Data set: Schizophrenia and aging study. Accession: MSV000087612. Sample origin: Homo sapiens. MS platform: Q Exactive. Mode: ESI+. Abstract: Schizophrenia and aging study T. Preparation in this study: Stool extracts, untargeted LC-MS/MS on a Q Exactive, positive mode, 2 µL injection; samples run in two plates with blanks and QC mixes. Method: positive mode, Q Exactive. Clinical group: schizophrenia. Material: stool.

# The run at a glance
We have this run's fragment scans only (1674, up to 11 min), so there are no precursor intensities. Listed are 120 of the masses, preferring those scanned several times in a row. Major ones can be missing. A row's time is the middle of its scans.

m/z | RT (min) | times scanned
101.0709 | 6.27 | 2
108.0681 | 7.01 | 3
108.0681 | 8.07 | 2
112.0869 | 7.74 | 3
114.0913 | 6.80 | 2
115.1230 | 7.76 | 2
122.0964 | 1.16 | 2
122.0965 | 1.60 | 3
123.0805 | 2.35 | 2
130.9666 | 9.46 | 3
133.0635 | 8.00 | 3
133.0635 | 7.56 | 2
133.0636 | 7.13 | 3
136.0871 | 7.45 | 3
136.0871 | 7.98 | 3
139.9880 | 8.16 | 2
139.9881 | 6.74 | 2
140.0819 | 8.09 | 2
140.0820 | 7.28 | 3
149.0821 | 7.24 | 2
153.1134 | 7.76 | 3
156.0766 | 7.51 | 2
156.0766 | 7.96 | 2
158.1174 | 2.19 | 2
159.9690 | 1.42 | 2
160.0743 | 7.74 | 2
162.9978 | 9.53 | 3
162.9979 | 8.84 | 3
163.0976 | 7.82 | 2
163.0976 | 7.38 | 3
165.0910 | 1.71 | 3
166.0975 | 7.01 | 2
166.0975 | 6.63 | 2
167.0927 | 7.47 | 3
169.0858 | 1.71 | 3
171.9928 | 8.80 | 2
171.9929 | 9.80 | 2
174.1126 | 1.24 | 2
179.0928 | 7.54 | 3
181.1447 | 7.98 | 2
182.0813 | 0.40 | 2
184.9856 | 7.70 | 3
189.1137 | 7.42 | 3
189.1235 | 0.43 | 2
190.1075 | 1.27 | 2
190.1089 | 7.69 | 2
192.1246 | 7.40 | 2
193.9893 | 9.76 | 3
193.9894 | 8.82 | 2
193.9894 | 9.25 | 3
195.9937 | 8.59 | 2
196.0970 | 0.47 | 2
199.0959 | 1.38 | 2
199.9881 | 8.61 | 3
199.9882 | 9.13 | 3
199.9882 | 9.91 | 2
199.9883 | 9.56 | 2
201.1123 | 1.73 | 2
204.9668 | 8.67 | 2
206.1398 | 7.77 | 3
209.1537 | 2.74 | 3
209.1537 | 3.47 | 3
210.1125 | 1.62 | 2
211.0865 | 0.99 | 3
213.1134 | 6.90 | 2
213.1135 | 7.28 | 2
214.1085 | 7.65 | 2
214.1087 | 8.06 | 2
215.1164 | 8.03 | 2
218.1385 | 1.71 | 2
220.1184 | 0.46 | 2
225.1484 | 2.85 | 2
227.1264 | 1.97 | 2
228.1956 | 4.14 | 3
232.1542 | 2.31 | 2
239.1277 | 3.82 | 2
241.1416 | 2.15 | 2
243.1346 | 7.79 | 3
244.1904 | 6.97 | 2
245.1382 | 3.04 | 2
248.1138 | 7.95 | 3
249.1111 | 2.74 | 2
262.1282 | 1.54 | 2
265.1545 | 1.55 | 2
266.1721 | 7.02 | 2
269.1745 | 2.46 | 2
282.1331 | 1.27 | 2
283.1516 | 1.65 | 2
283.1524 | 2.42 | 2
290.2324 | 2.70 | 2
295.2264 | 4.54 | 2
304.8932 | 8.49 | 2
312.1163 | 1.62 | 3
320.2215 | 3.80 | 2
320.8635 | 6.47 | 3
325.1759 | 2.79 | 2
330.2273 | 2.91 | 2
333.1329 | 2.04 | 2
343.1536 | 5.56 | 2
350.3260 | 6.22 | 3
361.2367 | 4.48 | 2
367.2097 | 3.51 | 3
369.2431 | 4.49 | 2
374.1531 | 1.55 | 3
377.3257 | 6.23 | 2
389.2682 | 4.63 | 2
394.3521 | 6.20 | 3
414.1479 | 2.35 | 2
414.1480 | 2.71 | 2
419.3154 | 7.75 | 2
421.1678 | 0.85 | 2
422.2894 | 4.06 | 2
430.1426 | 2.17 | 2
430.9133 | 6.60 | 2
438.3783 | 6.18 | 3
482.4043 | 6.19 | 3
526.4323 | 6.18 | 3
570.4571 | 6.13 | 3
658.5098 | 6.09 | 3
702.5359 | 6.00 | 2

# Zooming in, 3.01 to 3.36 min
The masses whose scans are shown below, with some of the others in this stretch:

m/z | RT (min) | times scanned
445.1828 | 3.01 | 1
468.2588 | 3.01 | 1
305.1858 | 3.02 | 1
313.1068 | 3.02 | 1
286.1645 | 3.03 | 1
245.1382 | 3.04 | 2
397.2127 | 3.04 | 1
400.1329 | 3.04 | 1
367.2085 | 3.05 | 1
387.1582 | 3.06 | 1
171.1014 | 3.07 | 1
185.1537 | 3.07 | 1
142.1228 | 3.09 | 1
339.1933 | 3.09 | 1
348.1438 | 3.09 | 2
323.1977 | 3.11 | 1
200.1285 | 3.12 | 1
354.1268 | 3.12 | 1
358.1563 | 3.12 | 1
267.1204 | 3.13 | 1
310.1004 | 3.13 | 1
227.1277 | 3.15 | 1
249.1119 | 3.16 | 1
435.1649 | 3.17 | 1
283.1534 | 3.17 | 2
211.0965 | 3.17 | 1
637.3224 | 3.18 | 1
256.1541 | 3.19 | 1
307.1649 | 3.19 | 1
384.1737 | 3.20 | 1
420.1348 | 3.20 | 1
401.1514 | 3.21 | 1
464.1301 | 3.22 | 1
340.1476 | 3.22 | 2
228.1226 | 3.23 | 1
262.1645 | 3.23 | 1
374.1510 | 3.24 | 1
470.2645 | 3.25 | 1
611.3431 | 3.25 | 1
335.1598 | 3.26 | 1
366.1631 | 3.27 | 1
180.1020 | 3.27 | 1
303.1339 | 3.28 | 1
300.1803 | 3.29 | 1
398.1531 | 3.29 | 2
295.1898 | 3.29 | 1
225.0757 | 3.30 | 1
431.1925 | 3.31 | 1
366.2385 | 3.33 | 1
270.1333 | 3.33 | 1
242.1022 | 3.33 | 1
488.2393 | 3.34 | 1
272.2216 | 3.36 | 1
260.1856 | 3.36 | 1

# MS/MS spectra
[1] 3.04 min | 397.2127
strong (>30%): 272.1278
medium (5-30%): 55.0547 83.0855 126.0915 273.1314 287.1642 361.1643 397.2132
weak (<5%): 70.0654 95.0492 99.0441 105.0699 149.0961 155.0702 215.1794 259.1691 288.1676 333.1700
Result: Best ion formula, uncertain: C23H29N2O4+. Estimated probability 0.67.
Assigned peaks:
- 55.0547 C4H7+
- 83.0855 C6H11+
- 126.0915 C7H12NO+
- 155.0702 C8H11O3+
- 272.1278 C16H18NO3+
- 287.1642 C18H23O3+
- 397.2132 C23H29N2O4+ precursor

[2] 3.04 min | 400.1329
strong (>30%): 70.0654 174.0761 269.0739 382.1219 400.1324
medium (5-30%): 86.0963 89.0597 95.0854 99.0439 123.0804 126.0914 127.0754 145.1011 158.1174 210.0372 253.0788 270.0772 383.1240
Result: Precursor loses H2O to 382.1219. By mass alone: 174.0761 C7H12NO4+, 158.1174 C8H16NO2+, 145.1011 C11H13+, 127.0754 C7H11O2+, 126.0914 C7H12NO+, 123.0804 C8H11O+, 99.0439 C5H7O2+, 95.0854 C7H11+, 89.0597 C4H9O2+, 86.0963 C5H12N+, 70.0654 C4H8N+. Tentative formulas, best first: C20H22N3O4S+, score 0.25. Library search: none.

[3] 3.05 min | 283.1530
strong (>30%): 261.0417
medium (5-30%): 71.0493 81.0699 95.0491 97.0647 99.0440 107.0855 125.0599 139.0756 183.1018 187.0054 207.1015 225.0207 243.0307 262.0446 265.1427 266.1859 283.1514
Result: Best ion formula, uncertain: C15H23O5+. This scan alone may not settle the call. Much of the strong signal is not assigned to this ion.

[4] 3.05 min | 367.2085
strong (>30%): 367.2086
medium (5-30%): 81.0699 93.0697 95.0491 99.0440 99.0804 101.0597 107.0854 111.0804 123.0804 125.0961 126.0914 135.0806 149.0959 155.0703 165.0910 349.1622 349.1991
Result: Best ion formula, uncertain: C18H32NaO6+. This scan alone may not settle the call. Estimated probability 0.78.
Assigned peaks:
- 81.0699 C6H9+
- 93.0697 C7H9+
- 95.0491 C6H7O+
- 99.0440 C5H7O2+
- 99.0804 C6H11O+
- 101.0597 C5H9O2+
- 107.0854 C8H11+
- 111.0804 C7H11O+
- 123.0804 C8H11O+
- 125.0961 C8H13O+
- 135.0806 C9H11O+
- 149.0959 C10H13O+
- 155.0703 C8H11O3+
- 165.0910 C10H13O2+
- 349.1991 C18H30NaO5+ (H2O lost)
- 367.2086 C18H32NaO6+ precursor

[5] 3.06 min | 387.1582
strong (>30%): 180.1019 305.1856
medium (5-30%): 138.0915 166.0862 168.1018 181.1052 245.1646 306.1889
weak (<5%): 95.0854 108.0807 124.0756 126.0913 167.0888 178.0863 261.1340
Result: By mass alone: 138.0915 C8H12NO+. Tentative formulas, best first: C17H27N2O6S+, score 0.49. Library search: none.

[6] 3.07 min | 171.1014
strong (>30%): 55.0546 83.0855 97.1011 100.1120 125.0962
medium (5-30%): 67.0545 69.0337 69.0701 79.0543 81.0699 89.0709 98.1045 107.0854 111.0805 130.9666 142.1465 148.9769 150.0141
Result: C9H15O3+; most likely C9H14O3 as [M+H]+. No structure assigned. Estimated probability 0.76.
Assigned peaks:
- 55.0546 C4H7+
- 67.0545 C5H7+
- 69.0337 C4H5O+
- 69.0701 C5H9+
- 79.0543 C6H7+ (C3H8O3 lost)
- 81.0699 C6H9+ (C3H6O3 lost)
- 83.0855 C6H11+ (C3H4O3 lost)
- 97.1011 C7H13+ (C2H2O3 lost)
- 107.0854 C8H11+ (CH2O2 + H2O lost)
- 111.0805 C7H11O+ (C2H4O2 lost)
- 125.0962 C8H13O+ (CH2O2 lost)

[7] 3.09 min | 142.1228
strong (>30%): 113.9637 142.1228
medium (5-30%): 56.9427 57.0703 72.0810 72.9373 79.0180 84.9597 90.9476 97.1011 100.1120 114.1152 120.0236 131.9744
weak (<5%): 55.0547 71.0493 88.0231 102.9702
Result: Best ion formula, uncertain: C8H16NO+. This spectrum alone may not be enough to confirm it. Much of the strong signal is not assigned to this ion.

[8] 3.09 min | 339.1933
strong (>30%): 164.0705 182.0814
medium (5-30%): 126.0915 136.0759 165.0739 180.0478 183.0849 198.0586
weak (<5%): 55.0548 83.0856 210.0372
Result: By mass alone: 136.0759 C8H10NO+, 126.0915 C7H12NO+. Formula: undetermined. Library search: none.

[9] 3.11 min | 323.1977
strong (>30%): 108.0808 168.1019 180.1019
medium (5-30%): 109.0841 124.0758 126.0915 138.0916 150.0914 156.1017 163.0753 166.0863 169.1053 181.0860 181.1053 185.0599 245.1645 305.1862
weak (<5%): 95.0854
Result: Best ion formula, uncertain: C17H27N2O4+. Estimated probability 0.64.
Assigned peaks:
- 95.0854 C7H11+
- 108.0808 C7H10N+
- 124.0758 C7H10NO+
- 126.0915 C7H12NO+
- 138.0916 C8H12NO+
- 150.0914 C9H12NO+
- 156.1017 C8H14NO2+
- 163.0753 C10H11O2+
- 166.0863 C9H12NO2+
- 168.1019 C9H14NO2+
- 180.1019 C10H14NO2+
- 181.0860 C10H13O3+
- 245.1645 C15H21N2O+ (C2H6O3 lost)
- 305.1862 C17H25N2O3+ (H2O lost)

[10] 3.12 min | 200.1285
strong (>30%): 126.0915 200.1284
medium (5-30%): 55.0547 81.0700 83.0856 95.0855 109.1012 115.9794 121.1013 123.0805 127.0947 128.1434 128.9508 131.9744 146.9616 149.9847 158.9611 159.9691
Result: The ion is C10H18NO3+. This scan alone may not settle the call. Estimated probability 0.90.
Assigned peaks:
- 55.0547 C4H7+
- 81.0700 C6H9+
- 83.0856 C6H11+
- 95.0855 C7H11+
- 109.1012 C8H13+ (C2H5NO3 lost)
- 121.1013 C9H13+ (CH5NO3 lost)
- 123.0805 C8H11O+ (C2H7NO2 lost)
- 126.0915 C7H12NO+ (C3H6O2 lost)
- 128.1434 C8H18N+ (C2O3 lost)
- 200.1284 C10H18NO3+ precursor

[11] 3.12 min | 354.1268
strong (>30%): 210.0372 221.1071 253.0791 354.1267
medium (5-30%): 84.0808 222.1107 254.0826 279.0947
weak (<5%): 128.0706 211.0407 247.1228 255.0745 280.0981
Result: C19H20N3O2S+; most likely C19H19N3O2S as [M+H]+. No structure assigned. Estimated probability 0.99. Class: Benzothiazepines.
Possible structures for C19H19N3O2S [M+H]+ (probability):
- O=C(O)CN1CCN(C2=Nc3ccccc3Sc3ccccc32)CC1 (in silico): 20%
- other: 80%
Assigned peaks:
- 84.0808 C5H10N+
- 210.0372 C13H8NS+
- 221.1071 C15H13N2+
- 253.0791 C15H13N2S+
- 279.0947 C17H15N2S+ (C2H5NO2 lost)
- 354.1267 C19H20N3O2S+ precursor

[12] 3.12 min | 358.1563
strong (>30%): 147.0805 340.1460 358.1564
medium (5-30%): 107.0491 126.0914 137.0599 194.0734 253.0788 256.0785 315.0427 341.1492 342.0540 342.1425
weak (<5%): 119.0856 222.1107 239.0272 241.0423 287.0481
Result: C21H25ClNO2+; most likely C21H24ClNO2 as [M+H]+. No structure assigned. Estimated probability 0.94.
Assigned peaks:
- 107.0491 C7H7O+
- 119.0856 C9H11+
- 126.0914 C7H12NO+
- 137.0599 C8H9O2+
- 147.0805 C10H11O+
- 194.0734 C11H13ClN+
- 241.0423 C15H10ClO+
- 253.0788 C17H14Cl+
- 340.1460 C21H23ClNO+ (H2O lost)
- 358.1564 C21H25ClNO2+ precursor

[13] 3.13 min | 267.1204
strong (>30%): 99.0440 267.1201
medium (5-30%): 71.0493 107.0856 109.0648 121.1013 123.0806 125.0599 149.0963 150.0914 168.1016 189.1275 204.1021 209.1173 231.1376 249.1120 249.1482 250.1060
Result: C12H20NaO5+; most likely C12H20O5 as [M+Na]+. No structure assigned. Estimated probability 0.83.
Assigned peaks:
- 71.0493 C4H7O+
- 99.0440 C5H7O2+
- 107.0856 C8H11+
- 109.0648 C7H9O+
- 121.1013 C9H13+
- 123.0806 C8H11O+
- 125.0599 C7H9O2+
- 149.0963 C10H13O+
- 209.1173 C12H17O3+
- 267.1201 C12H20NaO5+ precursor

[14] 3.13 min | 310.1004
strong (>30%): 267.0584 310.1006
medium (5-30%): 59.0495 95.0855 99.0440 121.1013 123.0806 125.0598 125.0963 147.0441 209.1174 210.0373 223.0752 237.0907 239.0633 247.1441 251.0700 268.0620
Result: By mass alone: 125.0598 C7H9O2+, 99.0440 C5H7O2+, 95.0855 C7H11+, 59.0495 C3H7O+. Formula: undetermined. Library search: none.

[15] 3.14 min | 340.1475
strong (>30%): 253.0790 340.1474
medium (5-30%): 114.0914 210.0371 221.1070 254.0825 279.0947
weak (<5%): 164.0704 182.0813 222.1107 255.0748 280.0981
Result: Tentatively Quetiapine Hydroxy Impurity, OCCN1CCN(C2=Nc3ccccc3Sc3ccccc32)CC1 (C19H21N3OS, [M+H]+). Estimated probability 0.69. Class: Benzothiazepines.
Possible structures for C19H21N3OS [M+H]+ (probability):
- Quetiapine Hydroxy Impurity, OCCN1CCN(C2=Nc3ccccc3Sc3ccccc32)CC1: 69%
- [CH2-][S+]1C2=C(C=C=C2)C(N2CCN(CCO)CC2)=Nc2ccccc21 (in silico): 3%
- other: 28%
Assigned peaks:
- 114.0914 C6H12NO+
- 210.0371 C13H8NS+
- 221.1070 C15H13N2+
- 253.0790 C15H13N2S+ (C4H9NO lost)
- 279.0947 C17H15N2S+ (C2H7NO lost)
- 340.1474 C19H22N3OS+ precursor

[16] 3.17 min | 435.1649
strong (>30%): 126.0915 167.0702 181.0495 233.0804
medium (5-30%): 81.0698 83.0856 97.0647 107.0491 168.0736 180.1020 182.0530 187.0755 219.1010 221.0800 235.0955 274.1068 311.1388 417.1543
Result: C22H27O9+; most likely C22H26O9 as [M+H]+. No structure assigned. Estimated probability 0.93. Class: Furanoid lignans.
Possible structures for C22H26O9 [M+H]+ (probability):
- Ciwujiatone, COc1cc(C(=O)C2COC(c3cc(OC)c(O)c(OC)c3)C2CO)cc(OC)c1O: 49%
- other: 51%
Assigned peaks:
- 81.0698 C6H9+
- 83.0856 C6H11+
- 97.0647 C6H9O+
- 107.0491 C7H7O+
- 167.0702 C9H11O3+
- 181.0495 C9H9O4+
- 187.0755 C12H11O2+
- 219.1010 C13H15O3+
- 221.0800 C12H13O4+
- 233.0804 C13H13O4+
- 417.1543 C22H25O8+ (H2O lost)

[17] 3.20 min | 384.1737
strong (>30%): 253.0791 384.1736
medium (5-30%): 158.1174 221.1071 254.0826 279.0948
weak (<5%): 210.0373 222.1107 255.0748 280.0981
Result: Neutral formula C21H25N3O2S ([M+H]+); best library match Quetiapine, SMILES OCCOCCN1CCN(C2=Nc3ccccc3Sc3ccccc32)CC1.
Assigned peaks:
- 158.1174 C8H16NO2+
- 210.0373 C13H8NS+
- 221.1071 C15H13N2+
- 253.0791 C15H13N2S+
- 279.0948 C17H15N2S+
- 384.1736 C21H26N3O2S+ precursor

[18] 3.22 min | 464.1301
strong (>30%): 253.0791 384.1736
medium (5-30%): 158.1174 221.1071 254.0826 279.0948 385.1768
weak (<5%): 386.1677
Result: C21H26N3O5S2+; most likely C21H25N3O5S2 as [M+H]+. No structure assigned. Estimated probability 0.97.
Possible structures for C21H25N3O5S2 [M+H]+ (probability):
- O=S(=O)(O)OCCOCCN1CCN(C2=Nc3ccccc3Sc3ccccc32)CC1 (in silico): 24%
- other: 76%
Assigned peaks:
- 158.1174 C8H16NO2+
- 221.1071 C15H13N2+
- 253.0791 C15H13N2S+
- 279.0948 C17H15N2S+
- 384.1736 C21H26N3O2S+ (SO3 lost)

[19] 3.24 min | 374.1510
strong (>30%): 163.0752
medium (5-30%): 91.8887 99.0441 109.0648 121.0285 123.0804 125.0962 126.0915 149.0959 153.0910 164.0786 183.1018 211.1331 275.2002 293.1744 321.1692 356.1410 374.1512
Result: Best ion formula, uncertain: C21H25ClNO3+. Estimated probability 0.65.
Possible structures for C21H24ClNO3 [M+H]+ (probability):
- O=C(CCCN1CCC(O)(c2ccc(Cl)cc2)CC1)c1ccc(O)cc1: 38%
- other: 62%
Assigned peaks:
- 99.0441 C5H7O2+
- 109.0648 C7H9O+
- 121.0285 C7H5O2+
- 123.0804 C8H11O+
- 125.0962 C8H13O+
- 126.0915 C7H12NO+
- 149.0959 C10H13O+
- 153.0910 C9H13O2+
- 163.0752 C10H11O2+
- 183.1018 C10H15O3+
- 211.1331 C12H19O3+
- 356.1410 C21H23ClNO2+ (H2O lost)
- 374.1512 C21H25ClNO3+ precursor

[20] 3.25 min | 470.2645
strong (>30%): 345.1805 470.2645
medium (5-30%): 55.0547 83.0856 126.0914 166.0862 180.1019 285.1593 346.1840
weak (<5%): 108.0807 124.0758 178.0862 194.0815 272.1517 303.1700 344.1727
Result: The ion is C26H36N3O5+. Possibly formed in the source. Estimated probability 0.93.
Assigned peaks:
- 55.0547 C4H7+
- 83.0856 C6H11+
- 126.0914 C7H12NO+
- 166.0862 C9H12NO2+
- 178.0862 C10H12NO2+
- 180.1019 C10H14NO2+
- 194.0815 C10H12NO3+
- 285.1593 C17H21N2O2+
- 345.1805 C19H25N2O4+
- 470.2645 C26H36N3O5+ precursor

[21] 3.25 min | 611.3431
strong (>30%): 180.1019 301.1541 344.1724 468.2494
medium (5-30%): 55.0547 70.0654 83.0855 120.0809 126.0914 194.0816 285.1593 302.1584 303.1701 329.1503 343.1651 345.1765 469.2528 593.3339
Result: C33H47N4O7+; most likely C33H46N4O7 as [M+H]+. No structure assigned. Estimated probability 0.95. Class: Tetrapyrroles and derivatives.
Assigned peaks:
- 55.0547 C4H7+
- 70.0654 C4H8N+
- 83.0855 C6H11+
- 120.0809 C8H10N+
- 126.0914 C7H12NO+
- 180.1019 C10H14NO2+
- 194.0816 C10H12NO3+
- 285.1593 C17H21N2O2+
- 301.1541 C17H21N2O3+
- 303.1701 C17H23N2O3+
- 329.1503 C18H21N2O4+
- 343.1651 C19H23N2O4+
- 344.1724 C19H24N2O4+•
- 468.2494 C26H34N3O5+
- 593.3339 C33H45N4O6+ (H2O lost)

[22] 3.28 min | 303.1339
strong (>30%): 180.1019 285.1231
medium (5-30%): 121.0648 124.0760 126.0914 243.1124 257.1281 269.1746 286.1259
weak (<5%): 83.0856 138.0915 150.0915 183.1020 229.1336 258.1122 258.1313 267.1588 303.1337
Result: The ion is C16H19N2O4+. Estimated probability 0.99.
Assigned peaks:
- 83.0856 C6H11+
- 121.0648 C8H9O+
- 124.0760 C7H10NO+
- 126.0914 C7H12NO+
- 138.0915 C8H12NO+
- 150.0915 C9H12NO+
- 180.1019 C10H14NO2+
- 243.1124 C14H15N2O2+ (C2H4O2 lost)
- 257.1281 C15H17N2O2+ (CH2O2 lost)
- 258.1122 C15H16NO3+ (CH3NO lost)
- 285.1231 C16H17N2O3+ (H2O lost)
- 303.1337 C16H19N2O4+ precursor

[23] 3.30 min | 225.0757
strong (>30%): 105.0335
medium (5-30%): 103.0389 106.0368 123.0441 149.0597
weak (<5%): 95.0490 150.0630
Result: C11H13O5+; most likely C11H12O5 as [M+H]+. No structure assigned. Estimated probability 0.96. Class: Benzene and substituted derivatives.
Assigned peaks:
- 103.0389 C4H7O3+
- 105.0335 C7H5O+
- 123.0441 C7H7O2+
- 149.0597 C9H9O2+ (C2H4O3 lost)

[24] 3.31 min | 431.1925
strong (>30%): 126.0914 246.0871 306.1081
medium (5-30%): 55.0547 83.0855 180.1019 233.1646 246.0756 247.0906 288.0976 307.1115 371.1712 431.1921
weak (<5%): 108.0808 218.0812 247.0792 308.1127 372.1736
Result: C21H27N4O6+; most likely C21H26N4O6 as [M+H]+. No structure assigned. Estimated probability 0.71.
Assigned peaks:
- 55.0547 C4H7+
- 83.0855 C6H11+
- 126.0914 C7H12NO+
- 180.1019 C10H14NO2+
- 233.1646 C14H21N2O+
- 246.0756 C13H12NO4+
- 246.0871 C12H12N3O3+
- 288.0976 C14H14N3O4+
- 306.1081 C14H16N3O5+
- 371.1712 C19H23N4O4+ (C2H4O2 lost)
- 431.1921 C21H27N4O6+ precursor

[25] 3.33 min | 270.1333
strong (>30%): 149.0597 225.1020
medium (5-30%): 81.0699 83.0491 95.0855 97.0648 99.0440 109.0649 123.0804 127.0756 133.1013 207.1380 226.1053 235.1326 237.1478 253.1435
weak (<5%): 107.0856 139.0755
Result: By mass alone: 133.1013 C10H13+, 127.0756 C7H11O2+, 123.0804 C8H11O+, 109.0649 C7H9O+, 99.0440 C5H7O2+, 97.0648 C6H9O+, 95.0855 C7H11+, 83.0491 C5H7O+, 81.0699 C6H9+. Formula: undetermined. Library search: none.

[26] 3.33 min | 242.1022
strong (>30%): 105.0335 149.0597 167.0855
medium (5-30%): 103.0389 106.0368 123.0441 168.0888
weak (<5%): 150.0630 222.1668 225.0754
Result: Comes out with scan 23, and together they fit one molecule, C11H12O5, as [M+H]+ there and [M+NH4]+ here. That would make the ion C11H16NO5+.
Assigned peaks:
- 103.0389 C4H7O3+
- 105.0335 C7H5O+
- 123.0441 C7H7O2+
- 149.0597 C9H9O2+ (C2H7NO3 lost)

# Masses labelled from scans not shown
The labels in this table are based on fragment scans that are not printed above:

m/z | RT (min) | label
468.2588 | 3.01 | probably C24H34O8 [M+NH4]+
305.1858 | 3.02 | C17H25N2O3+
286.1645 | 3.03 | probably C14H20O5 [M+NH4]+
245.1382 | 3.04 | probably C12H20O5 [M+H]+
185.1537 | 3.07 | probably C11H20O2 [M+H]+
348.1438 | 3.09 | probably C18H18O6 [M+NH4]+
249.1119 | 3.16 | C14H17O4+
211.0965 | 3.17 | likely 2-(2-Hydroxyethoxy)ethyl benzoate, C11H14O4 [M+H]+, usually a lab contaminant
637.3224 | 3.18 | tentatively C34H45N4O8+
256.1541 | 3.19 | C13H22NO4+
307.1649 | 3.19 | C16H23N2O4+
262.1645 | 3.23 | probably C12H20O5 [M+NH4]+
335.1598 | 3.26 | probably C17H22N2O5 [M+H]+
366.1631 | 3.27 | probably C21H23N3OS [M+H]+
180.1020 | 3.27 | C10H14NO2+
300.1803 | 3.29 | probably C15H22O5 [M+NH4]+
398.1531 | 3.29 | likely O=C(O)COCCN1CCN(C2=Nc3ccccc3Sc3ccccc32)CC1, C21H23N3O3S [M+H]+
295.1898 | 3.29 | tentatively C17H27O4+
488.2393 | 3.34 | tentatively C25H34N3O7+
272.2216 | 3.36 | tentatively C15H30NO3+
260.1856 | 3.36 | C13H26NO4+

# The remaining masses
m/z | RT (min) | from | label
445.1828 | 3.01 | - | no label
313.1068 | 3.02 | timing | probably [M+H-H2O]+ of the molecule that gives 348.1438 (C18H18O6)
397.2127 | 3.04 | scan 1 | tentatively C23H29N2O4+
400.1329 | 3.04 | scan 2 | no label
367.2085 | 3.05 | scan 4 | tentatively C18H32NaO6+
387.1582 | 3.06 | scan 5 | no label
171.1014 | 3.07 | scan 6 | probably C9H14O3 [M+H]+
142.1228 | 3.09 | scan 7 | tentatively C8H16NO+ (the spectrum may be mixed)
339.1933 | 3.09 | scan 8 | no label
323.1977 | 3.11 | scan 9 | tentatively C17H27N2O4+
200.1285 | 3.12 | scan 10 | probably C10H18NO3+
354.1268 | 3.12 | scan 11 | probably C19H19N3O2S [M+H]+
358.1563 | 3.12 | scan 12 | probably C21H24ClNO2 [M+H]+
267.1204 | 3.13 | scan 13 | probably C12H20O5 [M+Na]+
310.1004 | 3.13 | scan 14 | no label
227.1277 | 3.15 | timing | probably [M+H-H2O]+ of the molecule that gives 262.1645 (C12H20O5)
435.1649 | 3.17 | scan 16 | probably C22H26O9 [M+H]+
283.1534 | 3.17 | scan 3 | tentatively C15H23O5+ (the spectrum may be mixed)
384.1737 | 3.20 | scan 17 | putatively Quetiapine, C21H25N3O2S [M+H]+
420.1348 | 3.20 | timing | probably [M+Na]+ of the molecule that gives 398.1531 (likely O=C(O)COCCN1CCN(C2=Nc3ccccc3Sc3ccccc32)CC1)
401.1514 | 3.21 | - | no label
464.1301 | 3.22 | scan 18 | probably C21H25N3O5S2 [M+H]+
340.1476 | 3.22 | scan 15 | tentatively Quetiapine Hydroxy Impurity, C19H21N3OS [M+H]+
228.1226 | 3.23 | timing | probably [M+NH4]+ of the molecule that gives 211.0965 (likely 2-(2-Hydroxyethoxy)ethyl benzoate), usually a lab contaminant
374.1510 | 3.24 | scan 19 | tentatively C21H25ClNO3+
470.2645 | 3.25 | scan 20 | probably C26H36N3O5+
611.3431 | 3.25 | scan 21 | probably C33H46N4O7 [M+H]+
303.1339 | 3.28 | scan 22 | C16H19N2O4+
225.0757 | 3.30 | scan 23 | probably C11H12O5 [M+H]+
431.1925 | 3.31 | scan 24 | probably C21H26N4O6 [M+H]+
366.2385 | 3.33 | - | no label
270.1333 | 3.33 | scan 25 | no label
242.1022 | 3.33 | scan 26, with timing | probably [M+NH4]+ of the molecule that gives 225.0757 (C11H12O5)

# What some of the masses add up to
- At 3.09 min, 2 masses probably come from one molecule, C18H18O6: 348.1438 [M+NH4]+ and 313.1068 [M+H-H2O]+.
- At 3.17 min, 2 masses probably come from one molecule, likely 2-(2-Hydroxyethoxy)ethyl benzoate (C11H14O4), usually a lab contaminant: 211.0965 [M+H]+ and 228.1226 [M+NH4]+.
- At 3.23 min, 2 masses probably come from one molecule, C12H20O5: 262.1645 [M+NH4]+ and 227.1277 [M+H-H2O]+.
- At 3.29 min, 2 masses probably come from one molecule, likely O=C(O)COCCN1CCN(C2=Nc3ccccc3Sc3ccccc32)CC1 (C21H23N3O3S): 398.1531 [M+H]+ and 420.1348 [M+Na]+.
- At 3.30 min, 2 masses probably come from one molecule, C11H12O5: 225.0757 [M+H]+ and 242.1022 [M+NH4]+.